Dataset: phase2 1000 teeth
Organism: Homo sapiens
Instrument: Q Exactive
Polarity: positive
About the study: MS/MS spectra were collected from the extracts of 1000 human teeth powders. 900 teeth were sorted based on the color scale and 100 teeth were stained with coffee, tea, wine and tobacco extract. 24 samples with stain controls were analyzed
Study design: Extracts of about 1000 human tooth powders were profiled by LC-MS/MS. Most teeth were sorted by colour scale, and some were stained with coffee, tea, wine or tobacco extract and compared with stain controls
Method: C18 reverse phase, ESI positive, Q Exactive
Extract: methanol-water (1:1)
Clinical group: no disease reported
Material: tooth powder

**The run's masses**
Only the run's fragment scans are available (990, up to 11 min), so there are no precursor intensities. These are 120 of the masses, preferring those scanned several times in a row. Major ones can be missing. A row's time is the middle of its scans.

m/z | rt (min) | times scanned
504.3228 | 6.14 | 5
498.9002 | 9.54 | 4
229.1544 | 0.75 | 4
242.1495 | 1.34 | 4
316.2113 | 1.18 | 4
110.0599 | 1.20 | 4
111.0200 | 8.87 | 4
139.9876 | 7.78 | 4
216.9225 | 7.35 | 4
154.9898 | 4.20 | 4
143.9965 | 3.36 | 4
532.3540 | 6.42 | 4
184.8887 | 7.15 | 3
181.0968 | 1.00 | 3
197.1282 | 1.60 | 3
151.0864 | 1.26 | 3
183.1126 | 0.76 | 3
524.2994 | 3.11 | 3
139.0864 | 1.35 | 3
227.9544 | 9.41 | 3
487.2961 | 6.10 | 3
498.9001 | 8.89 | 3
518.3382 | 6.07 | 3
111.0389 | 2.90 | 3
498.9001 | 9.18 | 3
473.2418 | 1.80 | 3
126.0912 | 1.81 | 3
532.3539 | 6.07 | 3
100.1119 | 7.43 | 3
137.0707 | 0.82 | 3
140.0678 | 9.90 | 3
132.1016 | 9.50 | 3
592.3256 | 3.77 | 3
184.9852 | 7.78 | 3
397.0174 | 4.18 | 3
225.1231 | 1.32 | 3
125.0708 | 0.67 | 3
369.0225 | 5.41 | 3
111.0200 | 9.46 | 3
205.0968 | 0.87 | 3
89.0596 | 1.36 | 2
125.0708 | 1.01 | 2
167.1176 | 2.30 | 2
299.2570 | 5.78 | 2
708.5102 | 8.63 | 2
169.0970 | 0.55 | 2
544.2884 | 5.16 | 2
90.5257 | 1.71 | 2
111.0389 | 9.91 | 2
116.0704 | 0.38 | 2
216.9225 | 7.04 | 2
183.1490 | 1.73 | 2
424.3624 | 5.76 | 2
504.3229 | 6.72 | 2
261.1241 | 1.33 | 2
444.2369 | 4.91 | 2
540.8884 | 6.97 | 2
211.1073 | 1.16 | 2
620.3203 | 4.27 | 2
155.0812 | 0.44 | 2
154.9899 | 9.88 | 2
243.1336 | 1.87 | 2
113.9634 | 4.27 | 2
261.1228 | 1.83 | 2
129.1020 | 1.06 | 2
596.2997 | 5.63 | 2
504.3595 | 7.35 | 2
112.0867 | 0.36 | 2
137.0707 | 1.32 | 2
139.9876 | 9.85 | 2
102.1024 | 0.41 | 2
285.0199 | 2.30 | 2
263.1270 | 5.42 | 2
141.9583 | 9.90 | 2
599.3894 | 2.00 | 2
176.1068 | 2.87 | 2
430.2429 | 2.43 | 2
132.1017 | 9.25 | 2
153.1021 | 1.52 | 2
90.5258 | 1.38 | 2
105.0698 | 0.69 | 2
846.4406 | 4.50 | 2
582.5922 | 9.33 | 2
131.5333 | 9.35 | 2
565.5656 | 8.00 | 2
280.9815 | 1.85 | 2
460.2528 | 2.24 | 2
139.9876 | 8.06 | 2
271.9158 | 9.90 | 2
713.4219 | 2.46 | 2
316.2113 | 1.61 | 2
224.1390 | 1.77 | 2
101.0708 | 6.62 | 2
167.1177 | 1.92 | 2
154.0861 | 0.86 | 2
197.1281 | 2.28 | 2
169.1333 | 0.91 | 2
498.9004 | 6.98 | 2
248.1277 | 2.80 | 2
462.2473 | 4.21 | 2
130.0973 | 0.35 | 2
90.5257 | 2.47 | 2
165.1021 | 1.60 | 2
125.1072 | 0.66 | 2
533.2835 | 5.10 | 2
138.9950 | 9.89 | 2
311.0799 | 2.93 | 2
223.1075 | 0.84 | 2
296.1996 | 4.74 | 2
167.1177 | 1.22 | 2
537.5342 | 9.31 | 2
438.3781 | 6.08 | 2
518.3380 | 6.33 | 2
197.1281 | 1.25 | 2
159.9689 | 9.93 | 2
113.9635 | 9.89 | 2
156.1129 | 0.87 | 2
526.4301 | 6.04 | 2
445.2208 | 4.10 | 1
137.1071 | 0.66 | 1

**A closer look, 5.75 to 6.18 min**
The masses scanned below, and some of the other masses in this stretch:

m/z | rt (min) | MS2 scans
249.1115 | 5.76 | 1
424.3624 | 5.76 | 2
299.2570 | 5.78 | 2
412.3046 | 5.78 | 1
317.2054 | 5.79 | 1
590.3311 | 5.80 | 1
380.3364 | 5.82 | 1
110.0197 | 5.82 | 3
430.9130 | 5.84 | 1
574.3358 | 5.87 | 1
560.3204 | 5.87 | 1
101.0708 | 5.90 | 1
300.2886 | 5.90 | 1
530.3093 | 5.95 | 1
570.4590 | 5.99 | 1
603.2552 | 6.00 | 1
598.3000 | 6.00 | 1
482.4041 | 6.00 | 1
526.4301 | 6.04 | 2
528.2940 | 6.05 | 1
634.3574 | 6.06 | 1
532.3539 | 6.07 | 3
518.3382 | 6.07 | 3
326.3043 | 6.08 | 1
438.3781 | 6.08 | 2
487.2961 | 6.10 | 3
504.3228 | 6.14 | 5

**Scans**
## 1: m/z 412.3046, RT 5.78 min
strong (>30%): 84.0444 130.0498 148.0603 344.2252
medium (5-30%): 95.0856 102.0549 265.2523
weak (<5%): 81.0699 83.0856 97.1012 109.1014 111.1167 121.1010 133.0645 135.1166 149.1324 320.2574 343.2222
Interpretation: Tentatively the lipid FA 18:1 amide of glutamic acid (C23H41NO5, [M+H]+). Confidence 0.52.
Annotated peaks:
- 84.0444 C4H6NO+
- 95.0856 C7H11+
- 102.0549 C4H8NO2+
- 130.0498 C5H8NO3+
- 148.0603 C5H10NO4+
- 265.2523 C18H33O+ (C5H9NO4 lost)

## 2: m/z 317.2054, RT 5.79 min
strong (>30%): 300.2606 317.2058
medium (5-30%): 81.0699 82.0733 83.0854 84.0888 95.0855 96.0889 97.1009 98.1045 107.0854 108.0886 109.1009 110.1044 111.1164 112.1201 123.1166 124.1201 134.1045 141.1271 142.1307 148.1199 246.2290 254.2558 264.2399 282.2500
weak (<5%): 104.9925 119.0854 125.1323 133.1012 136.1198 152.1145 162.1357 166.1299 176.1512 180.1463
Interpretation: Fragments with one fitting formula: 123.1166 C9H15+, 111.1164 C8H15+, 109.1009 C8H13+, 107.0854 C8H11+, 97.1009 C7H13+, 95.0855 C7H11+, 83.0854 C6H11+, 81.0699 C6H9+.

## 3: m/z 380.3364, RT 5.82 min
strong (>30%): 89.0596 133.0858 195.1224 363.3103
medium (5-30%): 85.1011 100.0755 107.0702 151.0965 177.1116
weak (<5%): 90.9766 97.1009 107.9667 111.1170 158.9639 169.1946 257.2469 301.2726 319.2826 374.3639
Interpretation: [M+NH4]+ of C20H42O5; probably 3,6,9,12-Tetraoxatetracosan-1-ol, CCCCCCCCCCCCOCCOCCOCCOCCO or a near isomer. Confidence 0.83.
Annotated peaks:
- 85.1011 C6H13+
- 107.0702 C4H11O3+
- 151.0965 C6H15O4+
- 195.1224 C8H19O5+ (C12H27N lost)
- 363.3103 C20H43O5+ (NH3 lost)

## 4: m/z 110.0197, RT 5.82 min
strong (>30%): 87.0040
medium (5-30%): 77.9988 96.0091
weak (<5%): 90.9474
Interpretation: Likely inorganic or metal-containing ion. Confidence 0.92.

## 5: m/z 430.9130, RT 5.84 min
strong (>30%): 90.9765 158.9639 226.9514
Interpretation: Likely salt cluster ion. Confidence 0.84.

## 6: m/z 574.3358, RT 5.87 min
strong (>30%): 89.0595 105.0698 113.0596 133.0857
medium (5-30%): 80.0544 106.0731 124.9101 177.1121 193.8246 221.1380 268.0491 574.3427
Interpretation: Tentative composition C32H48NO8+. Confidence 0.57.
Annotated peaks:
- 105.0698 C8H9+
- 113.0596 C6H9O2+
- 574.3427 precursor

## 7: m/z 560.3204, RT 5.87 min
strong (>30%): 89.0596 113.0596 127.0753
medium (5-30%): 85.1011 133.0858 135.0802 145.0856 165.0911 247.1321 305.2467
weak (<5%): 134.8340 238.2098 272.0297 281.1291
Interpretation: Likely formula C31H42O8 ([M+NH4]+, ion C31H46NO8+). This scan alone may not settle the call. Confidence 0.91.
Annotated peaks:
- 85.1011 C6H13+
- 113.0596 C6H9O2+
- 127.0753 C7H11O2+
- 135.0802 C9H11O+
- 145.0856 C7H13O3+
- 165.0911 C10H13O2+
- 247.1321 C15H19O3+
- 305.2467 C20H33O2+

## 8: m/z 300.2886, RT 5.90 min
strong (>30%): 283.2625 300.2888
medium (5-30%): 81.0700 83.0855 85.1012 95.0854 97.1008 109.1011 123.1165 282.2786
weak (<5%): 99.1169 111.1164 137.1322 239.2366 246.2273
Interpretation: [M+H]+ of C18H37NO2; probably Palmitoylethanolamide, CCCCCCCCCCCCCCCC(=O)NCCO or a near isomer. Confidence 0.76.
Annotated peaks:
- 81.0700 C6H9+
- 83.0855 C6H11+
- 85.1012 C6H13+
- 95.0854 C7H11+
- 97.1008 C7H13+
- 109.1011 C8H13+
- 123.1165 C9H15+
- 239.2366 C16H31O+ (C2H7NO lost)
- 282.2786 C18H36NO+ (H2O lost)
- 283.2625 C18H35O2+ (NH3 lost)
- 300.2888 precursor

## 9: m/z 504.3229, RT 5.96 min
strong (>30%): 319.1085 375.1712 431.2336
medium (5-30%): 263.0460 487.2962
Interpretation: [M+NH4]+ of C29H43O4P; best candidate, uncertain: CC(C)(C)c1cc2c(c(C(C)(C)C)c1)OP(=O)(O)Oc1c(cc(C(C)(C)C)cc1C(C)(C)C)C2. Confidence 0.63.
Chance of each structure for C29H43O4P [M+NH4]+:
- CC(C)(C)c1cc2c(c(C(C)(C)C)c1)OP(=O)(O)Oc1c(cc(C(C)(C)C)cc1C(C)(C)C)C2, p=63%
- none of these, p=37%
Annotated peaks:
- 263.0460 C13H12O4P+
- 319.1085 C17H20O4P+ (C12H27N lost)
- 375.1712 C21H28O4P+ (C8H19N lost)
- 431.2336 C25H36O4P+ (C4H11N lost)
- 487.2962 C29H44O4P+ (NH3 lost)

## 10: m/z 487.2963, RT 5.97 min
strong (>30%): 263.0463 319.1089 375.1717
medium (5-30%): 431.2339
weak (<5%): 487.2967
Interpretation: Appears at about the same time as scan 9, and the two masses fit one molecule, C29H43O4P, as [M+NH4]+ there and [M+H]+ here. [M+H]+ of C29H43O4P; best candidate, uncertain: CC(C)(C)c1cc2c(c(C(C)(C)C)c1)OP(=O)(O)Oc1c(cc(C(C)(C)C)cc1C(C)(C)C)C2. Confidence 0.54.
Chance of each structure for C29H43O4P [M+H]+:
- CC(C)(C)c1cc2c(c(C(C)(C)C)c1)OP(=O)(O)Oc1c(cc(C(C)(C)C)cc1C(C)(C)C)C2, p=54%
- CC(C)(C)c1ccc2c(C(C)(C)C)c1Cc1c(C(C)(C)C)ccc(c1C(C)(C)C)OP(=O)(O)O2, p=4%
- COP1(=O)Oc2c(cc(C(C)(C)C)cc2C(C)(C)C)-c2cc(C(C)(C)C)cc(C(C)(C)C)c2O1, p=4%
- CC(C)(C)c1cc2c(c(C(C)(C)C)c1)Cc1c(cc(C(C)(C)C)cc1C(C)(C)C)OP(=O)(O)O2, p=4%
- none of these, p=34%
Annotated peaks:
- 263.0463 C13H12O4P+
- 319.1089 C17H20O4P+ (C12H24 lost)
- 375.1717 C21H28O4P+ (C8H16 lost)
- 431.2339 C25H36O4P+ (C4H8 lost)
- 487.2967 precursor

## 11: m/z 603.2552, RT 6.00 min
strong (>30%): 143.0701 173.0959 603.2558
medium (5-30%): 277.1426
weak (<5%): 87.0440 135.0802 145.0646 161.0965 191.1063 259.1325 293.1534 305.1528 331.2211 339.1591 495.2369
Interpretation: Likely C=C(C)C(=O)OCC(O)COc1ccc(C(C)(C)c2ccc(OCC(COC(=O)C(=C)C)OC(=O)C(=C)C)cc2)cc1 (C33H40O9, [M+Na]+). Confidence 0.72.
Chance of each structure for C33H40O9 [M+Na]+:
- C=C(C)C(=O)OCC(O)COc1ccc(C(C)(C)c2ccc(OCC(COC(=O)C(=C)C)OC(=O)C(=C)C)cc2)cc1, p=72%
- none of these, p=28%
Annotated peaks:
- 143.0701 C7H11O3+
- 173.0959 C12H13O+
- 259.1325 C16H19O3+
- 277.1426 C16H21O4+
- 603.2558 precursor

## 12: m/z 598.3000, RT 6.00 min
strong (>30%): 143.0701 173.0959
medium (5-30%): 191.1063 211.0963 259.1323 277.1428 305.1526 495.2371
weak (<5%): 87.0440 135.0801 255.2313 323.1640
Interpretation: Elutes with scan 11, and the two masses fit one molecule, C33H40O9, as [M+Na]+ there and [M+NH4]+ here. [M+NH4]+ of C33H40O9; best candidate, uncertain: C=C(C)C(=O)OCC(O)COc1ccc(C(C)(C)c2ccc(OCC(COC(=O)C(=C)C)OC(=O)C(=C)C)cc2)cc1. Confidence 0.70. Class: Benzene and substituted derivatives.
Chance of each structure for C33H40O9 [M+NH4]+:
- C=C(C)C(=O)OCC(O)COc1ccc(C(C)(C)c2ccc(OCC(COC(=O)C(=C)C)OC(=O)C(=C)C)cc2)cc1, p=70%
- C=C(C)OC(=O)CC(O)COc1ccc(C(C)(C)c2ccc(OCC(COC(=O)C(=C)C)OC(=O)C(=C)C)cc2)cc1, p=5%
- none of these, p=25%
Annotated peaks:
- 143.0701 C7H11O3+
- 173.0959 C12H13O+
- 191.1063 C12H15O2+
- 211.0963 C11H15O4+
- 259.1323 C16H19O3+
- 277.1428 C16H21O4+
- 305.1526 C21H21O2+
- 495.2371 C29H35O7+ (C4H9NO2 lost)

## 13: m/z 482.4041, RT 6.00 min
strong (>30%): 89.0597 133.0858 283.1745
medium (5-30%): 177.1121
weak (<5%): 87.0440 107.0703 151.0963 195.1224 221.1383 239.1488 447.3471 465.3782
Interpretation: Likely formula C25H52O7 ([M+NH4]+, ion C25H56NO7+). Confidence 0.89.
Chance of each structure for C25H52O7 [M+NH4]+:
- CCCCCCCCCCCCCOCCOCCOCCOCCOCCOCCO, p=27%
- CCCCCCCCCCCC(C)OCCOCCOCCOCCOCCOCCO (in silico), p=8%
- none of these, p=65%
Annotated peaks:
- 195.1224 C8H19O5+
- 239.1488 C10H23O6+
- 283.1745 C12H27O7+ (C13H29N lost)

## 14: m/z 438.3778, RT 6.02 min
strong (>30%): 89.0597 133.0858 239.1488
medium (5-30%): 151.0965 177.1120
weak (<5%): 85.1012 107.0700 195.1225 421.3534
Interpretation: Likely formula C23H48O6 ([M+NH4]+, ion C23H52NO6+). Confidence 0.89. Class: Organooxygen compounds.
Chance of each structure for C23H48O6 [M+NH4]+:
- 2-[2-[2-[2-(2-tridecoxyethoxy)ethoxy]ethoxy]ethoxy]ethanol, CCCCCCCCCCCCCOCCOCCOCCOCCOCCO, p=20%
- CCCCCCCCCCCC(C)OCCOCCOCCOCCOCCO (in silico), p=11%
- none of these, p=69%
Annotated peaks:
- 151.0965 C6H15O4+
- 195.1225 C8H19O5+
- 239.1488 C10H23O6+ (C13H29N lost)

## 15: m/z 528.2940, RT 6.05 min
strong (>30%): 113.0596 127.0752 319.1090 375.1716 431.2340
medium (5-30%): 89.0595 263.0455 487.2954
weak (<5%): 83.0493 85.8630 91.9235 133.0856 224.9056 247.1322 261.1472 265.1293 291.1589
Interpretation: The ion is C30H42NO7+. This scan alone may not settle the call.

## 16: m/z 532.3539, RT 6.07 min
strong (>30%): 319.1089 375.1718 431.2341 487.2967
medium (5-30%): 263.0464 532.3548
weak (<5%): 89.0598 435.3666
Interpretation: Neutral losses: C2H7N to 487.2967. Candidate ion formulas, none certain: C31H51NO4P+, score 0.38.

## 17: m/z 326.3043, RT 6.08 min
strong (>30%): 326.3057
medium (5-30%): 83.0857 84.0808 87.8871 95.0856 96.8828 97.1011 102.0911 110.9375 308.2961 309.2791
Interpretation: Tentatively the lipid NAE 18:1 (C20H39NO2, [M+H]+). Confidence 0.57.
Annotated peaks:
- 83.0857 C6H11+
- 84.0808 C5H10N+
- 95.0856 C7H11+
- 97.1011 C7H13+
- 102.0911 C5H12NO+
- 308.2961 C20H38NO+ (H2O lost)
- 309.2791 C20H37O2+ (NH3 lost)
- 326.3057 precursor

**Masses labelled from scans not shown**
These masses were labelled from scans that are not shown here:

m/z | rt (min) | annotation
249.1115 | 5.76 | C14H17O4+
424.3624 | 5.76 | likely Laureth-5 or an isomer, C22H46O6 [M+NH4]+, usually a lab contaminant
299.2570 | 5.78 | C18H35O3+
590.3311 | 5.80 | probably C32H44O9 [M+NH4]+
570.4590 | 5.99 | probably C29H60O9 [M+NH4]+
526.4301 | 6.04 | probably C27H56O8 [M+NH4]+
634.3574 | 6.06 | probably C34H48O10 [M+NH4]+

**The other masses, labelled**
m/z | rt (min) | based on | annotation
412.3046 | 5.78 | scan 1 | tentatively FA 18:1 amide of glutamic acid, C23H41NO5 [M+H]+
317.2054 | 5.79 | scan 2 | no label
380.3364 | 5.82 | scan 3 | likely 3,6,9,12-Tetraoxatetracosan-1-ol or an isomer, C20H42O5 [M+NH4]+, usually a lab contaminant
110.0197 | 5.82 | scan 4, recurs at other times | probably an inorganic or metal-containing ion (perhaps background, or a peak's tail)
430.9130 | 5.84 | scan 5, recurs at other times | probably a salt cluster ion (perhaps background, or a peak's tail)
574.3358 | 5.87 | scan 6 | tentatively C32H48NO8+
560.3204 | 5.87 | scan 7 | probably C31H42O8 [M+NH4]+
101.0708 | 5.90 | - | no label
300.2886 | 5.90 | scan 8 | likely Palmitoylethanolamide or an isomer, C18H37NO2 [M+H]+
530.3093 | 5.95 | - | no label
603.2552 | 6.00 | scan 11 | likely C=C(C)C(=O)OCC(O)COc1ccc(C(C)(C)c2ccc(OCC(COC(=O)C(=C)C)OC(=O)C(=C)C)cc2)cc1, C33H40O9 [M+Na]+
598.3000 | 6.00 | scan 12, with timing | probably [M+NH4]+ of the molecule that gives 603.2552 (C33H40O9)
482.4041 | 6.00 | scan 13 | probably C25H52O7 [M+NH4]+
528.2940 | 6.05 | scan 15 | probably C30H42NO7+
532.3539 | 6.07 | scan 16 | no label
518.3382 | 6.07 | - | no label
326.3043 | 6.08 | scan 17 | tentatively NAE 18:1, C20H39NO2 [M+H]+
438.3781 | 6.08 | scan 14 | probably C23H48O6 [M+NH4]+
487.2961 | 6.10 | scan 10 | tentatively CC(C)(C)c1cc2c(c(C(C)(C)C)c1)OP(=O)(O)Oc1c(cc(C(C)(C)C)cc1C(C)(C)C)C2, C29H43O4P [M+H]+, usually a lab contaminant
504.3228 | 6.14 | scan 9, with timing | probably [M+NH4]+ of the molecule that gives 487.2961 (C29H43O4P), usually a lab contaminant

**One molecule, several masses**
- At 6.00 min, 2 masses probably come from one molecule, likely C=C(C)C(=O)OCC(O)COc1ccc(C(C)(C)c2ccc(OCC(COC(=O)C(=C)C)OC(=O)C(=C)C)cc2)cc1 (C33H40O9): 603.2552 [M+Na]+ and 598.3000 [M+NH4]+.
- At 6.10 min, 2 masses probably come from one molecule, tentatively CC(C)(C)c1cc2c(c(C(C)(C)C)c1)OP(=O)(O)Oc1c(cc(C(C)(C)C)cc1C(C)(C)C)C2 (C29H43O4P), usually a lab contaminant: 487.2961 [M+H]+ and 504.3228 [M+NH4]+.